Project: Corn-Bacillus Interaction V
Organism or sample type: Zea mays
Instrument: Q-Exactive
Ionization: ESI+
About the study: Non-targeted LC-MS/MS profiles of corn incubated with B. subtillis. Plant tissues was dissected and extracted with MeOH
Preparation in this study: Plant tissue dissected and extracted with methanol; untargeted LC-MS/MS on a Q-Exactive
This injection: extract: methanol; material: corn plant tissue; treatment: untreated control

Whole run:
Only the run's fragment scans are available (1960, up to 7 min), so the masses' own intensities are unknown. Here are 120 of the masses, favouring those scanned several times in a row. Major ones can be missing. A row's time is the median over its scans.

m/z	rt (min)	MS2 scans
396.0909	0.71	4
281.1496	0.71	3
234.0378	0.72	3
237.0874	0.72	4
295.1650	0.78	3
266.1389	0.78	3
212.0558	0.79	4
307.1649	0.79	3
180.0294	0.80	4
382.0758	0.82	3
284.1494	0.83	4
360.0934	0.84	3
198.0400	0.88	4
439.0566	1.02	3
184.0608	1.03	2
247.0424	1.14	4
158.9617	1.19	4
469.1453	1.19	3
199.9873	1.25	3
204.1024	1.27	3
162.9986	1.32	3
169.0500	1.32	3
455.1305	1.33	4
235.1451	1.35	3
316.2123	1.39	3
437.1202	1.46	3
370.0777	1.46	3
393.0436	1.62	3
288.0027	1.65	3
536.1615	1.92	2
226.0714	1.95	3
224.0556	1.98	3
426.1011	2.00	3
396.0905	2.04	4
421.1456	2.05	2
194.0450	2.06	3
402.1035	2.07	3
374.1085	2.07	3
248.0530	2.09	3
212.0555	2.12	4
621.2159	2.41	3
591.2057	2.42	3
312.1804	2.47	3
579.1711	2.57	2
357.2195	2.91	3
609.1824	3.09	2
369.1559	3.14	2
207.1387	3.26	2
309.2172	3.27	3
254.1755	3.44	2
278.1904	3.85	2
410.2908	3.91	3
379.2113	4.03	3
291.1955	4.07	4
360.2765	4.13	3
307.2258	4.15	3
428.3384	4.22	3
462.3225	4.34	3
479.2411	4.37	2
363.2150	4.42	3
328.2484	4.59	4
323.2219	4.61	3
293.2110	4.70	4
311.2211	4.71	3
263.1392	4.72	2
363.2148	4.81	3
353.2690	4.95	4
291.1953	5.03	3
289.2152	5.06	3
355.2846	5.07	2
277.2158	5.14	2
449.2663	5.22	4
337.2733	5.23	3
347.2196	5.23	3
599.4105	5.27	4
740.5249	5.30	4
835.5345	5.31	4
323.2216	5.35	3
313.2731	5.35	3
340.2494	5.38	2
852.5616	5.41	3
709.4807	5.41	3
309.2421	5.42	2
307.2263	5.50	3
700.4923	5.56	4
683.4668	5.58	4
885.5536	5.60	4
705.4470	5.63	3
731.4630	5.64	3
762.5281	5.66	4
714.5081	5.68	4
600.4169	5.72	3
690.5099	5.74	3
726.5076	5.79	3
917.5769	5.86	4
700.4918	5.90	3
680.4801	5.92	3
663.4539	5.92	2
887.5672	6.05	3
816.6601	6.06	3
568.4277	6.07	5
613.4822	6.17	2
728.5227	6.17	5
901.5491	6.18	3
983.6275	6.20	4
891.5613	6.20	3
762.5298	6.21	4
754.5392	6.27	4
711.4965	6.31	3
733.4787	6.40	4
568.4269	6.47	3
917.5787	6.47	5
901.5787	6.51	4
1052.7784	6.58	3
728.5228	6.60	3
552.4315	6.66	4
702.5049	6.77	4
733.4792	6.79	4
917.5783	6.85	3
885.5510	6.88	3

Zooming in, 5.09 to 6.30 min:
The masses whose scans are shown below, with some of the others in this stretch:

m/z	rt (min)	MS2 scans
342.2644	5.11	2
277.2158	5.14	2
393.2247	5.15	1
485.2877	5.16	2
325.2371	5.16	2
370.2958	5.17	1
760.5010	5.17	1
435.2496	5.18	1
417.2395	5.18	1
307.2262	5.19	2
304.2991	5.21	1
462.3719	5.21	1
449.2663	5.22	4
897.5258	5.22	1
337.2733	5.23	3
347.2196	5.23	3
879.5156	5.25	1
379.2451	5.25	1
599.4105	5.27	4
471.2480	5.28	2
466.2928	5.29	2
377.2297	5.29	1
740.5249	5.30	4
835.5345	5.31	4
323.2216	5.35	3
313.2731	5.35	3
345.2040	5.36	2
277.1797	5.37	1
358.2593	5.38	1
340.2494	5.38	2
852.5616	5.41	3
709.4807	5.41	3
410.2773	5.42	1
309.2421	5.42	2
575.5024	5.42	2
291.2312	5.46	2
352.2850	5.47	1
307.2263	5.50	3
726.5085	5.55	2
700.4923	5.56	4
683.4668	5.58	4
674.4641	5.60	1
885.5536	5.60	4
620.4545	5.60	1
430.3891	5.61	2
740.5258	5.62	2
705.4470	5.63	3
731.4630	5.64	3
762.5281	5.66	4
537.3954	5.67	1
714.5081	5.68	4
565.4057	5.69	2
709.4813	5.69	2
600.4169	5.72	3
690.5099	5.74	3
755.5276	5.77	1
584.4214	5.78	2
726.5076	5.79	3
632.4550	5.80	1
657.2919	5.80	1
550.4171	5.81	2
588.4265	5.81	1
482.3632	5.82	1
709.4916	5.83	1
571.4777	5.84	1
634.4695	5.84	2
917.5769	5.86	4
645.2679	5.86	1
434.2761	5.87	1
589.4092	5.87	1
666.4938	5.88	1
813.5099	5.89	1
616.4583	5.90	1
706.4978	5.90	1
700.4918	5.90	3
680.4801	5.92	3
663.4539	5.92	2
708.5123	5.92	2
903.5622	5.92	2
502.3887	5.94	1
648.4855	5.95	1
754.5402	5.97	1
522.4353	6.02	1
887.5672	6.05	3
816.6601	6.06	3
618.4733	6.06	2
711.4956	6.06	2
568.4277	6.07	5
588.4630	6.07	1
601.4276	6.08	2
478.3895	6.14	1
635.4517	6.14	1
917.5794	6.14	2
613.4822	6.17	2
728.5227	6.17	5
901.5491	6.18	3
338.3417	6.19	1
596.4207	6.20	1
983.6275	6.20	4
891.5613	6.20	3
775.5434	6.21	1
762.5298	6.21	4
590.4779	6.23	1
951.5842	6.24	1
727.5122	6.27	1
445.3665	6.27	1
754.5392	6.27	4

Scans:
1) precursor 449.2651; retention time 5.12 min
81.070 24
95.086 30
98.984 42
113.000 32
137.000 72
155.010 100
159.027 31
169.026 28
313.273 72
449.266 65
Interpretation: Tentatively CCCCCC=CCC=CCCCCCCCC(=O)OCC(O)COP(=O)(O)OC or a related isomer (C22H41O7P, [M+H]+). Confidence 0.50. Likely class: Glycerophospholipids. A better scan would help confirm this.
Annotated peaks:
  81.070: C6H9+
  95.086: C7H11+
  98.984: H4O4P+
  113.000: CH6O4P+
  137.000: C3H6O4P+
  155.010: C3H8O5P+
  169.026: C4H10O5P+
  313.273: C19H37O3+
  449.266: C22H42O7P+ precursor
Chance of each structure for C22H41O7P [M+H]+:
  36% CCCCCC=CCC=CCCCCCCCC(=O)OCC(O)COP(=O)(O)OC
  4% CCCCCC=CCC=CCCCCCCCC(=O)OC(CO)COP(=O)(O)OC (in silico)
  60% other

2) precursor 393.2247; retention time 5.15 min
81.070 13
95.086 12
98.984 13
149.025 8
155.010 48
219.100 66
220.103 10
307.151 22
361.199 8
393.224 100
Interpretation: Likely formula C20H34O6 ([M+Na]+, ion C20H34NaO6+). Confidence 0.74.
Annotated peaks:
  81.070: C6H9+
  95.086: C7H11+
  219.100: C11H16NaO3+
  307.151: C15H24NaO5+ (loss of C5H10O)
  361.199: C19H30NaO5+ (loss of CH4O)
  393.224: C20H34NaO6+ precursor

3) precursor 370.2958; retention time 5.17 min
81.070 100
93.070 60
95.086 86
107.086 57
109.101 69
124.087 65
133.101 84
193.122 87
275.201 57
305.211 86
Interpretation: Likely formula C21H36O4 ([M+NH4]+, ion C21H40NO4+). Confidence 0.81.
Annotated peaks:
  81.070: C6H9+
  93.070: C7H9+
  95.086: C7H11+
  107.086: C8H11+
  109.101: C8H13+
  133.101: C10H13+
  193.122: C12H17O2+
  275.201: C18H27O2+

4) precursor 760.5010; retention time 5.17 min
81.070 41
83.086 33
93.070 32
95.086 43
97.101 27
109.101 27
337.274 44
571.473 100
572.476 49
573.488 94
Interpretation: By mass alone: 109.101 C8H13+, 97.101 C7H13+, 95.086 C7H11+, 93.070 C7H9+, 83.086 C6H11+, 81.070 C6H9+.

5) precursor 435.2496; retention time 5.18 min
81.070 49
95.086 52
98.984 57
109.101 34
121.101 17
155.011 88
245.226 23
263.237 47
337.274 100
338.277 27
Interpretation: A weak lead: LPA 18:2, C21H39O7P, [M+H]+. Confidence 0.57.
Annotated peaks:
  81.070: C6H9+
  95.086: C7H11+
  98.984: H4O4P+
  109.101: C8H13+
  155.011: C3H8O5P+
  245.226: C18H29+
  263.237: C18H31O+
  337.274: C21H37O3+ (loss of H3PO4)

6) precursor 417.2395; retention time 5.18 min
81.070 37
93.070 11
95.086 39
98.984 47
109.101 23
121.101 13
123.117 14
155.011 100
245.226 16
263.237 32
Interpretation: Comes out with scan 5, and together they fit one molecule, C21H39O7P, as [M+H]+ there and [M+H-H2O]+ here. The ion is then C21H38O6P+.
Annotated peaks:
  81.070: C6H9+
  93.070: C7H9+
  95.086: C7H11+
  98.984: H4O4P+
  109.101: C8H13+
  123.117: C9H15+
  155.011: C3H8O5P+
  245.226: C18H29+
  263.237: C18H31O+
Chance of each structure for C21H37O6P [M+H]+:
  43% CPA(18:2(9Z,12Z)/0:0), CCCCCC=CCC=CCCCCCCCC(=O)OCC1COP(=O)(O)O1
  57% other

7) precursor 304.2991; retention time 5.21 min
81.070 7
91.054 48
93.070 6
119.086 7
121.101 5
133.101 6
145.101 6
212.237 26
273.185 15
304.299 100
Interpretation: Tentatively Benzododecinium, CCCCCCCCCCCC[N+](C)(C)Cc1ccccc1 or a related isomer (C21H38N, [M]+). Confidence 0.57.
Annotated peaks:
  81.070: C6H9+
  91.054: C7H7+
  93.070: C7H9+
  119.086: C9H11+
  133.101: C10H13+
  145.101: C11H13+
  212.237: C14H30N+ (loss of C7H8)
  304.299: C21H38N+ precursor

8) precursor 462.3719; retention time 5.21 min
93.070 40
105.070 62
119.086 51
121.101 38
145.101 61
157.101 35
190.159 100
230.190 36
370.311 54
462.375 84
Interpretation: Candidate ion formulas, none certain: C32H48NO+ 0.66; C25H53NO4P+ 0.19; C27H48N3O3+ 0.12. If right, neutral C32H47NO, [M+H]+. Assuming C32H48NO+: peaks explained: 370.311 C25H40NO+, 230.190 C16H24N+, 190.159 C13H20N+, 157.101 C12H13+, 145.101 C11H13+, 119.086 C9H11+, 105.070 C8H9+, 93.070 C7H9+.

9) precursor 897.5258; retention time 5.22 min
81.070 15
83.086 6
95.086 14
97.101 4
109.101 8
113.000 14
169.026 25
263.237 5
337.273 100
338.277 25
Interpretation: Appears at about the same time as scan 1, and the two masses fit one molecule, C22H41O7P, as [M+H]+ there and [2M+H]+ here. That would make the ion C44H83O14P2+.
Annotated peaks:
  81.070: C6H9+
  83.086: C6H11+
  95.086: C7H11+
  97.101: C7H13+
  109.101: C8H13+
  113.000: CH6O4P+
  169.026: C4H10O5P+
  263.237: C18H31O+
  337.273: C21H37O3+

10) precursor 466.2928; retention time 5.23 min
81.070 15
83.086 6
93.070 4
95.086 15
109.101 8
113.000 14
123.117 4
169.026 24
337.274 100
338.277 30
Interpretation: Elutes with scan 1, and the two masses fit one molecule, C22H41O7P, as [M+H]+ there and [M+NH4]+ here. Tentatively CCCCCC=CCC=CCCCCCCCC(=O)OCC(O)COP(=O)(O)OC or a related isomer (C22H41O7P, [M+NH4]+). Confidence 0.52. Likely class: Glycerophospholipids.
Annotated peaks:
  81.070: C6H9+
  83.086: C6H11+
  93.070: C7H9+
  95.086: C7H11+
  109.101: C8H13+
  113.000: CH6O4P+
  123.117: C9H15+
  169.026: C4H10O5P+
  337.274: C21H37O3+

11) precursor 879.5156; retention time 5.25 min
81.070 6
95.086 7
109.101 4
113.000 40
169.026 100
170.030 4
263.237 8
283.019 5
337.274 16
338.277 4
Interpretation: By mass alone: 95.086 C7H11+, 81.070 C6H9+.

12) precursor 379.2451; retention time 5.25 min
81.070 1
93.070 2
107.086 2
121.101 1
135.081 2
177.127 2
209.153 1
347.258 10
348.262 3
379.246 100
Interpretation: Tentative composition C20H36NaO5+. A better scan would help confirm this.

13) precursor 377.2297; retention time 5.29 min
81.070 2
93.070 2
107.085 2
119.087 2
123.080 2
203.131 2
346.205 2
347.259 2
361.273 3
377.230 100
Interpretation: Tentative composition C20H34NaO5+. A better scan would help confirm this.

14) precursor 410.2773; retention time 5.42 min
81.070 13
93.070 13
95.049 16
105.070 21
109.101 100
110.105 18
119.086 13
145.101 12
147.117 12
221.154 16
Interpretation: Tentative composition C27H37O3+. What was isolated is the M+1 isotope of that ion. Confidence 0.52.

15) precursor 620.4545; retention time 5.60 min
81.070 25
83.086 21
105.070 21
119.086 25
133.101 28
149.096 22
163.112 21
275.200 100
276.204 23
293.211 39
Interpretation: Tentative composition C36H62NO7+. Confidence 0.81.
Annotated peaks:
  81.070: C6H9+
  83.086: C6H11+
  105.070: C8H9+
  119.086: C9H11+
  133.101: C10H13+
  149.096: C10H13O+
  163.112: C11H15O+
  275.200: C18H27O2+
  293.211: C18H29O3+

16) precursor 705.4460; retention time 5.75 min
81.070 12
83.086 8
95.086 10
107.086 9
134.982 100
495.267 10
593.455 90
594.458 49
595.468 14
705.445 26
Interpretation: [M+Na]+ of C38H67O8P: CCC=CCC=CCC=CCCCCCCCC(=O)OC(COC(=O)CCCCCCCC=CCCCCCC)COP(=O)(O)OC, or an isomer much like it.

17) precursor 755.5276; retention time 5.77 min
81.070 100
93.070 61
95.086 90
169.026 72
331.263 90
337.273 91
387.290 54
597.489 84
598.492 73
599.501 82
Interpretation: By mass alone: 95.086 C7H11+, 93.070 C7H9+, 81.070 C6H9+.

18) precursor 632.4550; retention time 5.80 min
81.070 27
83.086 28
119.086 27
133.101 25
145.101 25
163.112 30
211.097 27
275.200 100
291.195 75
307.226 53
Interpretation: By mass alone: 163.112 C11H15O+, 145.101 C11H13+, 133.101 C10H13+, 119.086 C9H11+, 83.086 C6H11+, 81.070 C6H9+. Candidate ion formulas, none certain: C37H62NO7+ 0.26.

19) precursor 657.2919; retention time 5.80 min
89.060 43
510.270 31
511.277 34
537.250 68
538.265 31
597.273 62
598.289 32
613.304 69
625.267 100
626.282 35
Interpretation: Tentative composition C36H41N4O8+. A better scan would help confirm this. Confidence 0.73.
Annotated peaks:
  538.265: C30H38N2O7+•
  597.273: C34H37N4O6+ (loss of C2H4O2)
  598.289: C35H40N3O6+ (loss of CHNO2)
  613.304: C35H41N4O6+ (loss of CO2)
  625.267: C35H37N4O7+ (loss of CH4O)
Chance of each structure for C36H40N4O8 [M+H]+:
  27% Cc1c2[nH]c(c1CCC(=O)O)C=c1[nH]c(c(CCC(=O)O)c1C)=Cc1[nH]c(c(CCC(=O)O)c1C)C=c1[nH]c(c(CCC(=O)O)c1C)=C2
  8% COC(=O)Cc1c(CC(=O)OC)c2cc3nc(cc4[nH]c(cc5nc(cc1[nH]2)C(C)(C)C=5)c(CC(=O)OC)c4CC(=O)OC)C(C)(C)C=3
  3% Cc1c2[nH]c(c1CCC(=O)O)C=c1[nH]c(c(CCC(=O)O)c1C)=Cc1[nH]c(c(C)c1CCC(=O)O)C=c1[nH]c(c(CCC(=O)O)c1C)=C2
  62% other

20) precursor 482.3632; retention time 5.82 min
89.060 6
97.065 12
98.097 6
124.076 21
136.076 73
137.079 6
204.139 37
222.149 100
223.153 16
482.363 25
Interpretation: Tentative composition C31H48NO3+. This ion alone may not settle the call. Confidence 0.89.
Annotated peaks:
  97.065: C6H9O+
  98.097: C6H12N+
  124.076: C7H10NO+
  136.076: C8H10NO+
  204.139: C13H18NO+
  222.149: C13H20NO2+
  482.363: C31H48NO3+ precursor

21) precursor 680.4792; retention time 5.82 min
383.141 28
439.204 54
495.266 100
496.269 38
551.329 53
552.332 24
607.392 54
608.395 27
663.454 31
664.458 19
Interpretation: [M+NH4]+ of C42H63O4P, probably Tris(2,4-di-tert-butylphenyl)phosphate, CC(C)(C)c1ccc(OP(=O)(Oc2ccc(C(C)(C)C)cc2C(C)(C)C)Oc2ccc(C(C)(C)C)cc2C(C)(C)C)c(C(C)(C)C)c1. Confidence 0.85. Likely class: Organic phosphoric acids and derivatives.
Annotated peaks:
  383.141: C22H24O4P+
  439.204: C26H32O4P+
  495.266: C30H40O4P+
  551.329: C34H48O4P+
  607.392: C38H56O4P+ (loss of C4H11N)
  663.454: C42H64O4P+ (loss of NH3)
Chance of each structure for C42H63O4P [M+NH4]+:
  85% Tris(2,4-di-tert-butylphenyl)phosphate, CC(C)(C)c1ccc(OP(=O)(Oc2ccc(C(C)(C)C)cc2C(C)(C)C)Oc2ccc(C(C)(C)C)cc2C(C)(C)C)c(C(C)(C)C)c1
  15% other

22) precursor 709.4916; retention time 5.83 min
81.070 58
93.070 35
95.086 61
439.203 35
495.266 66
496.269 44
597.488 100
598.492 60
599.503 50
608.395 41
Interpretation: By mass alone: 95.086 C7H11+, 93.070 C7H9+, 81.070 C6H9+.

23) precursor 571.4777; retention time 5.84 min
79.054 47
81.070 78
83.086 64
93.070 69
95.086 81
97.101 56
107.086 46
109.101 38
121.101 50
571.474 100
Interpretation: By mass alone: 109.101 C8H13+, 107.086 C8H11+, 97.101 C7H13+, 95.086 C7H11+, 93.070 C7H9+, 83.086 C6H11+, 81.070 C6H9+, 79.054 C6H7+.

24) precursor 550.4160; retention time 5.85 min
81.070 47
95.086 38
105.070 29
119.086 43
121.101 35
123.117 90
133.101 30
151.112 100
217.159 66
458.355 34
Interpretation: By mass alone: 151.112 C10H15O+, 133.101 C10H13+, 123.117 C9H15+, 119.086 C9H11+, 105.070 C8H9+, 95.086 C7H11+, 81.070 C6H9+.

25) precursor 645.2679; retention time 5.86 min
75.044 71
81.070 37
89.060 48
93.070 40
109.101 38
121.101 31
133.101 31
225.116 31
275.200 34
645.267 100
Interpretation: Likely formula C36H38N4O6 ([M+Na]+, ion C36H38N4NaO6+). Confidence 0.85. Likely class: Tetrapyrroles and derivatives. This ion alone may not settle the call.
Annotated peaks:
  75.044: C3H7O2+
  81.070: C6H9+
  93.070: C7H9+
  109.101: C8H13+
  133.101: C10H13+
  225.116: C15H15NO+•
  275.200: C18H27O2+
  645.267: C36H38N4NaO6+ precursor

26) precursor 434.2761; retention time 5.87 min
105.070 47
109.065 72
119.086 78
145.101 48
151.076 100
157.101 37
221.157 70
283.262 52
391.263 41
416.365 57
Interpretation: By mass alone: 157.101 C12H13+, 145.101 C11H13+, 119.086 C9H11+, 109.065 C7H9O+, 105.070 C8H9+. Candidate ion formulas, none certain: C21H40NO8+ 0.25.

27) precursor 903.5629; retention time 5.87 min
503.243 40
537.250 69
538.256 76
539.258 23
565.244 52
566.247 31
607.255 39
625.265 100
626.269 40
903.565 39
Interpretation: Tentative composition C55H75N4O7+. A better scan would help confirm this. Confidence 0.80.
Annotated peaks:
  537.250: C32H33N4O4+
  538.256: C29H36N3O7+
  565.244: C33H33N4O5+
  607.255: C35H35N4O6+
  625.265: C35H37N4O7+
  903.565: C55H75N4O7+ precursor
Chance of each structure for C55H74N4O7 [M+H]+:
  10% C=Cc1c(C)c2cc3nc(c4c5nc(cc6[nH]c(cc1[nH]2)c(C)c6CC)C(C)=C5C(=O)OC4(O)C(=O)OC)C(CCC(=O)OCC=C(C)CCCC(C)CCCC(C)CCCC(C)C)C3C
  90% other

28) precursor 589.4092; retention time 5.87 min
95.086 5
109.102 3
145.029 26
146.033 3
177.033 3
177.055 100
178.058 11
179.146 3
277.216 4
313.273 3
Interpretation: Tentative composition C35H57O7+. Confidence 0.80.
Annotated peaks:
  95.086: C7H11+
  145.029: C9H5O2+
  177.055: C10H9O3+

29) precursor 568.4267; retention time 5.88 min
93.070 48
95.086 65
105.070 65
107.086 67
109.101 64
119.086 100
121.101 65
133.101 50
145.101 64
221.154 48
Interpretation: Tentative composition C40H55O2+. What was isolated is the M+1 isotope of that ion. Confidence 0.65.

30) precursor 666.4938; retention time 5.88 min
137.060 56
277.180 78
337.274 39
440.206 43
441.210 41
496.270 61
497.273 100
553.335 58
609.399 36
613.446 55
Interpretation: Tentative composition C38H68NO8+. A better scan would help confirm this.

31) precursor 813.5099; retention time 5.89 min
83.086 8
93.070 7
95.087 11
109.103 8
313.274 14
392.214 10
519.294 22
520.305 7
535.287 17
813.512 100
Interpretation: Tentative composition C45H74NaO11+. A better scan would help confirm this. Confidence 0.77.
Annotated peaks:
  83.086: C6H11+
  93.070: C7H9+
  95.087: C7H11+
  313.274: C19H37O3+
  392.214: C29H28O+•
  520.305: C29H44O8+•
  535.287: C27H44NaO9+
  813.512: C45H74NaO11+ precursor

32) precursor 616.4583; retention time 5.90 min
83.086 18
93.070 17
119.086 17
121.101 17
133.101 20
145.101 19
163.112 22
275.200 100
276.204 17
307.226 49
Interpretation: Candidate ion formulas, none certain: C37H62NO6+ 0.75. Assuming C37H62NO6+: fragment formulas: 307.226 C19H31O3+, 275.200 C18H27O2+, 163.112 C11H15O+, 145.101 C11H13+, 133.101 C10H13+, 119.086 C9H11+, 93.070 C7H9+, 83.086 C6H11+.

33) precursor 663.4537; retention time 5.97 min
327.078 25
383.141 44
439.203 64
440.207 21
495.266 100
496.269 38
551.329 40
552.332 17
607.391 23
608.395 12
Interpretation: Elutes with scan 21, and together they fit one molecule, C42H63O4P, as [M+NH4]+ there and [M+H]+ here. Neutral formula C42H63O4P ([M+H]+); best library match Tris(2,4-di-tert-butylphenyl)phosphate, SMILES CC(C)(C)c1ccc(OP(=O)(Oc2ccc(C(C)(C)C)cc2C(C)(C)C)Oc2ccc(C(C)(C)C)cc2C(C)(C)C)c(C(C)(C)C)c1. A positional isomer or stereoisomer could give the same spectrum. Compound class: Organic acids and derivatives > Organic phosphoric acids and derivatives.
Annotated peaks:
  327.078: C18H16O4P+
  383.141: C22H24O4P+
  439.203: C26H32O4P+
  495.266: C30H40O4P+
  551.329: C34H48O4P+
  607.391: C38H56O4P+ (loss of C4H8)

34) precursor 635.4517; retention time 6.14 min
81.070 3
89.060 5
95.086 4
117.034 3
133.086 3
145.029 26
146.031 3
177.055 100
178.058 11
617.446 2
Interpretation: Tentatively COc1cc(C=CC(=O)OCCCCCCCCCCCCCCCCCCCCCCCC(=O)OCC(O)CO)ccc1O or a related isomer (C37H62O8, [M+H]+). Confidence 0.52. Likely class: Cinnamic acids and derivatives.
Annotated peaks:
  95.086: C7H11+
  145.029: C9H5O2+
  177.055: C10H9O3+
Chance of each structure for C37H62O8 [M+H]+:
  24% COc1cc(C=CC(=O)OCCCCCCCCCCCCCCCCCCCCCCCC(=O)OCC(O)CO)ccc1O
  3% COc1cc(C=CC(=O)OCC(O)COC(=O)CCCCCCCCCCCCCCCCCCCCCCCO)ccc1O (in silico)
  73% other

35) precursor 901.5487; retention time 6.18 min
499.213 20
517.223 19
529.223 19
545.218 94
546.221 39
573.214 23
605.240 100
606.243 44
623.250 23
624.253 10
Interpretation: Likely formula C55H72N4O7 ([M+H]+, ion C55H73N4O7+). Confidence 0.80. Likely class: Tetrapyrroles and derivatives.
Annotated peaks:
  545.218: C33H29N4O4+
  573.214: C34H29N4O5+
  605.240: C35H33N4O6+
  623.250: C35H35N4O7+

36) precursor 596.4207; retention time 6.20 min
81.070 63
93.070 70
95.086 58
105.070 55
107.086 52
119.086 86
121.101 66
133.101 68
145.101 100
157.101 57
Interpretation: By mass alone: 157.101 C12H13+, 145.101 C11H13+, 133.101 C10H13+, 119.086 C9H11+, 107.086 C8H11+, 105.070 C8H9+, 95.086 C7H11+, 93.070 C7H9+, 81.070 C6H9+.

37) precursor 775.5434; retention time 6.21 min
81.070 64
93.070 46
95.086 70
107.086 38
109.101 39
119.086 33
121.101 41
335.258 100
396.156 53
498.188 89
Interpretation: By mass alone: 119.086 C9H11+, 109.101 C8H13+, 107.086 C8H11+, 95.086 C7H11+, 93.070 C7H9+, 81.070 C6H9+.

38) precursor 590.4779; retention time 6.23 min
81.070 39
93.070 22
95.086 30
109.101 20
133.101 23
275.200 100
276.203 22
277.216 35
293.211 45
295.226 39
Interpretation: Likely formula C36H60O5 ([M+NH4]+, ion C36H64NO5+). A better scan would help confirm this. Confidence 0.85.
Annotated peaks:
  81.070: C6H9+
  93.070: C7H9+
  95.086: C7H11+
  109.101: C8H13+
  133.101: C10H13+
  275.200: C18H27O2+
  277.216: C18H29O2+
  293.211: C18H29O3+
  295.226: C18H31O3+

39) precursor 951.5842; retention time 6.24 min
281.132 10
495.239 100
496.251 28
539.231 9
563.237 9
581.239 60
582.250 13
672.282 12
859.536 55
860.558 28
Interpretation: No annotation.

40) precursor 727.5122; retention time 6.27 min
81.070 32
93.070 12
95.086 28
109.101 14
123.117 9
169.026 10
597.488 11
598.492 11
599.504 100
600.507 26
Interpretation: By mass alone: 123.117 C9H15+, 109.101 C8H13+, 95.086 C7H11+, 93.070 C7H9+, 81.070 C6H9+.

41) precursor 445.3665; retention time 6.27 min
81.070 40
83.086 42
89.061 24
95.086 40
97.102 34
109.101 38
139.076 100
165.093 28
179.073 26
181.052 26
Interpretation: Composition C29H49O3+; not identified further. Confidence 0.95. Likely class: Prenol lipids. A better scan would help confirm this.
Annotated peaks:
  81.070: C6H9+
  83.086: C6H11+
  95.086: C7H11+
  97.102: C7H13+
  109.101: C8H13+
  139.076: C8H11O2+
Chance of each structure for C29H48O3 [M+H]+:
  8% Cc1c(C)c2c(c(C)c1O)CC(=O)C(C)(CCCC(C)CCCC(C)CCCC(C)C)O2
  6% Cc1c(C)c2c(c(C)c1O)CCC(C)(CCCC(C)CCCC(C)CCCC1(C)CO1)O2 (in silico)
  3% Cc1c(C)c2c(c(C)c1O)CCC(C)(CCCC(C)CCCC(C)CCC1OC1(C)C)O2 (in silico)
  83% other

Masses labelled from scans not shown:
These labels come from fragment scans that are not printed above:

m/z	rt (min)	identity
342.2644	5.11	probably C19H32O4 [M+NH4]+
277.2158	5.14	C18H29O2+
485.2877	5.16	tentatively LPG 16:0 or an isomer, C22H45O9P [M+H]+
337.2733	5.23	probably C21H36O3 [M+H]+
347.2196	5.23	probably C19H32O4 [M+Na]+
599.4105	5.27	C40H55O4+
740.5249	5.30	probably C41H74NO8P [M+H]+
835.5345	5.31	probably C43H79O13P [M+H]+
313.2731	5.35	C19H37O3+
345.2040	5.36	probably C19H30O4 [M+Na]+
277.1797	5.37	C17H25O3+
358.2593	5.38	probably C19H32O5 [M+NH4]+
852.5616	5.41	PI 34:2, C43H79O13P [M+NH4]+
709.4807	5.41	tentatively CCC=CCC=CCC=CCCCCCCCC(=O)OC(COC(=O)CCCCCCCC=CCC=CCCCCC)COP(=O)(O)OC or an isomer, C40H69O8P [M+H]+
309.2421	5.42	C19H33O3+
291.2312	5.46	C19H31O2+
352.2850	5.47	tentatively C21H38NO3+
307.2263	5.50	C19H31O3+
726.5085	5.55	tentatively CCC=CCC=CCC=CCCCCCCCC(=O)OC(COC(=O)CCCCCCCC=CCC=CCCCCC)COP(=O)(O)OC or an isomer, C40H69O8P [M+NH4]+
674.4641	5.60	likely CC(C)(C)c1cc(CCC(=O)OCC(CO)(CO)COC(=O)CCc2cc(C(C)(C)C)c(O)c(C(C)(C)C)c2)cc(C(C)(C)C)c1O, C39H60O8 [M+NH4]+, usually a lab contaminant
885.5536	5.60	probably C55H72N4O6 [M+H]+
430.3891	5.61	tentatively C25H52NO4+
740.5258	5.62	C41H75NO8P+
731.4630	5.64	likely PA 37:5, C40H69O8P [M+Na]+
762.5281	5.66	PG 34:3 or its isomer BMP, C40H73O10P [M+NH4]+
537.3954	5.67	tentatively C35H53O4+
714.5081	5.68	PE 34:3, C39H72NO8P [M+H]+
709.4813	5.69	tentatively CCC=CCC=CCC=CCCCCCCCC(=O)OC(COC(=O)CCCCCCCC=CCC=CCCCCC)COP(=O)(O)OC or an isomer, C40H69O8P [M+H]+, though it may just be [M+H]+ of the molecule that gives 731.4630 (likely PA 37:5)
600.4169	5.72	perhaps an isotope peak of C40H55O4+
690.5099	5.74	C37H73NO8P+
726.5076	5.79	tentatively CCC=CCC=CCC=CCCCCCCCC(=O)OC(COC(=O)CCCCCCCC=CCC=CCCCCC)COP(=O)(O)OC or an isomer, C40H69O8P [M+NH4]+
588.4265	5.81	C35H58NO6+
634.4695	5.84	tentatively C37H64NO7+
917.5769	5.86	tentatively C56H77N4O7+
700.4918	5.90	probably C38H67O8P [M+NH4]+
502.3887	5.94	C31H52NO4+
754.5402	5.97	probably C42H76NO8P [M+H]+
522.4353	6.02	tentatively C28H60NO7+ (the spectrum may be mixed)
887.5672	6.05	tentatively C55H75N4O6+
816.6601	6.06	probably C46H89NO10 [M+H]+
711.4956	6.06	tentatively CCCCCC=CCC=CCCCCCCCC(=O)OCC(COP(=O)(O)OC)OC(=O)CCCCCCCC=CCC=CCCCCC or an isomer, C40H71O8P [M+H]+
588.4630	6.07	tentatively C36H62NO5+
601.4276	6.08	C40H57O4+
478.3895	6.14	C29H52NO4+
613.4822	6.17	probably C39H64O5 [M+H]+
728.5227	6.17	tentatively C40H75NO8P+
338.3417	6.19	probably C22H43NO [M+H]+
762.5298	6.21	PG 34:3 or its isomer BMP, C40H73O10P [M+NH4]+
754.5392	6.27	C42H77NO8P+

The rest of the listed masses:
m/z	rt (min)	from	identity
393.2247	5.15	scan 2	probably C20H34O6 [M+Na]+
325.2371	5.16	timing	probably [M+H]+ of the molecule that gives 342.2644 (C19H32O4)
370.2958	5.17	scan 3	probably C21H36O4 [M+NH4]+
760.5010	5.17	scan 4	unknown
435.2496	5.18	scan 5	tentatively LPA 18:2, C21H39O7P [M+H]+
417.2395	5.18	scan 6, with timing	probably [M+H-H2O]+ of the molecule that gives 435.2496 (tentatively LPA 18:2)
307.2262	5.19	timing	probably [M+H-H2O]+ of the molecule that gives 342.2644 (C19H32O4)
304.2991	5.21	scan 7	tentatively Benzododecinium or an isomer, C21H38N [M]+, usually a lab contaminant
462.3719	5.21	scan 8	unknown
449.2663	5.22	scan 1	tentatively CCCCCC=CCC=CCCCCCCCC(=O)OCC(O)COP(=O)(O)OC or an isomer, C22H41O7P [M+H]+
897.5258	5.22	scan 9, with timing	probably [2M+H]+ of the molecule that gives 449.2663 (tentatively CCCCCC=CCC=CCCCCCCCC(=O)OCC(O)COP(=O)(O)OC or an isomer)
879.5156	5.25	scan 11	unknown
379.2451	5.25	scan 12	tentatively C20H36NaO5+
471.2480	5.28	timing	probably [M+Na]+ of the molecule that gives 449.2663 (tentatively CCCCCC=CCC=CCCCCCCCC(=O)OCC(O)COP(=O)(O)OC or an isomer)
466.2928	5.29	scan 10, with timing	probably [M+NH4]+ of the molecule that gives 449.2663 (tentatively CCCCCC=CCC=CCCCCCCCC(=O)OCC(O)COP(=O)(O)OC or an isomer)
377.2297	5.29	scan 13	tentatively C20H34NaO5+
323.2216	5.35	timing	probably [M+H]+ of the molecule that gives 345.2040 (C19H30O4)
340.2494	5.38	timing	probably [M+NH4]+ of the molecule that gives 345.2040 (C19H30O4)
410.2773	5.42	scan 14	perhaps an isotope peak of C27H37O3+
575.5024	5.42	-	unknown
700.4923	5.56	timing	probably [M+NH4]+ of the molecule that gives 705.4470 (C38H67O8P)
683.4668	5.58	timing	probably [M+H]+ of the molecule that gives 705.4470 (C38H67O8P)
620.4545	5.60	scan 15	tentatively C36H62NO7+
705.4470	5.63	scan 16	likely CCC=CCC=CCC=CCCCCCCCC(=O)OC(COC(=O)CCCCCCCC=CCCCCCC)COP(=O)(O)OC or an isomer, C38H67O8P [M+Na]+
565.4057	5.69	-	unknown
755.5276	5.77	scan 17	unknown
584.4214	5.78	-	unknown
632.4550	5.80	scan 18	unknown
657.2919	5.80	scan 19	tentatively C36H41N4O8+
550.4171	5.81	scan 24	unknown
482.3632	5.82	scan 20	tentatively C31H48NO3+
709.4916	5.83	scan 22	unknown
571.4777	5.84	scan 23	unknown
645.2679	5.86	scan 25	probably C36H38N4O6 [M+Na]+
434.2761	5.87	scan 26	unknown
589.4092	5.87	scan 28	tentatively C35H57O7+
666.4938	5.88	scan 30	tentatively C38H68NO8+
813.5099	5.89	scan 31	tentatively C45H74NaO11+
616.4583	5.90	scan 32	unknown
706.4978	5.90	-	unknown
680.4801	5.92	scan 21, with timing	probably [M+NH4]+ of the molecule that gives 663.4539 (putatively Tris(2,4-di-tert-butylphenyl)phosphate), usually a lab contaminant
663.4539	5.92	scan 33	putatively Tris(2,4-di-tert-butylphenyl)phosphate, C42H63O4P [M+H]+, usually a lab contaminant
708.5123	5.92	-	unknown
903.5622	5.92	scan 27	tentatively C55H75N4O7+
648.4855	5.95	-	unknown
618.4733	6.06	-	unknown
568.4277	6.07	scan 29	perhaps an isotope peak of C40H55O2+
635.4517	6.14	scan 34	tentatively COc1cc(C=CC(=O)OCCCCCCCCCCCCCCCCCCCCCCCC(=O)OCC(O)CO)ccc1O or an isomer, C37H62O8 [M+H]+
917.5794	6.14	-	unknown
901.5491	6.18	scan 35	probably C55H72N4O7 [M+H]+
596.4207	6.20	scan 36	unknown
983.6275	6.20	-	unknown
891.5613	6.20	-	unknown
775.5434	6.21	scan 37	unknown
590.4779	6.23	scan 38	probably C36H60O5 [M+NH4]+
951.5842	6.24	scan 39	unknown
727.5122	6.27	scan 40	unknown
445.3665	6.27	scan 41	probably C29H49O3+

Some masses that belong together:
- At 5.11 min, 3 masses probably come from one molecule, C19H32O4: 342.2644 [M+NH4]+, 325.2371 [M+H]+ and 307.2262 [M+H-H2O]+.
- At 5.18 min, 2 masses probably come from one molecule, tentatively LPA 18:2 (C21H39O7P): 435.2496 [M+H]+ and 417.2395 [M+H-H2O]+.
- At 5.22 min, 4 masses probably come from one molecule, tentatively CCCCCC=CCC=CCCCCCCCC(=O)OCC(O)COP(=O)(O)OC or an isomer (C22H41O7P): 449.2663 [M+H]+, 471.2480 [M+Na]+, 466.2928 [M+NH4]+ and 897.5258 [2M+H]+.
- At 5.36 min, 3 masses probably come from one molecule, C19H30O4: 345.2040 [M+Na]+, 323.2216 [M+H]+ and 340.2494 [M+NH4]+.
- At 5.63 min, 3 masses probably come from one molecule, likely CCC=CCC=CCC=CCCCCCCCC(=O)OC(COC(=O)CCCCCCCC=CCCCCCC)COP(=O)(O)OC or an isomer (C38H67O8P): 705.4470 [M+Na]+, 683.4668 [M+H]+ and 700.4923 [M+NH4]+.
- At 5.92 min, 2 masses probably come from one molecule, putatively Tris(2,4-di-tert-butylphenyl)phosphate (C42H63O4P), usually a lab contaminant: 663.4539 [M+H]+ and 680.4801 [M+NH4]+.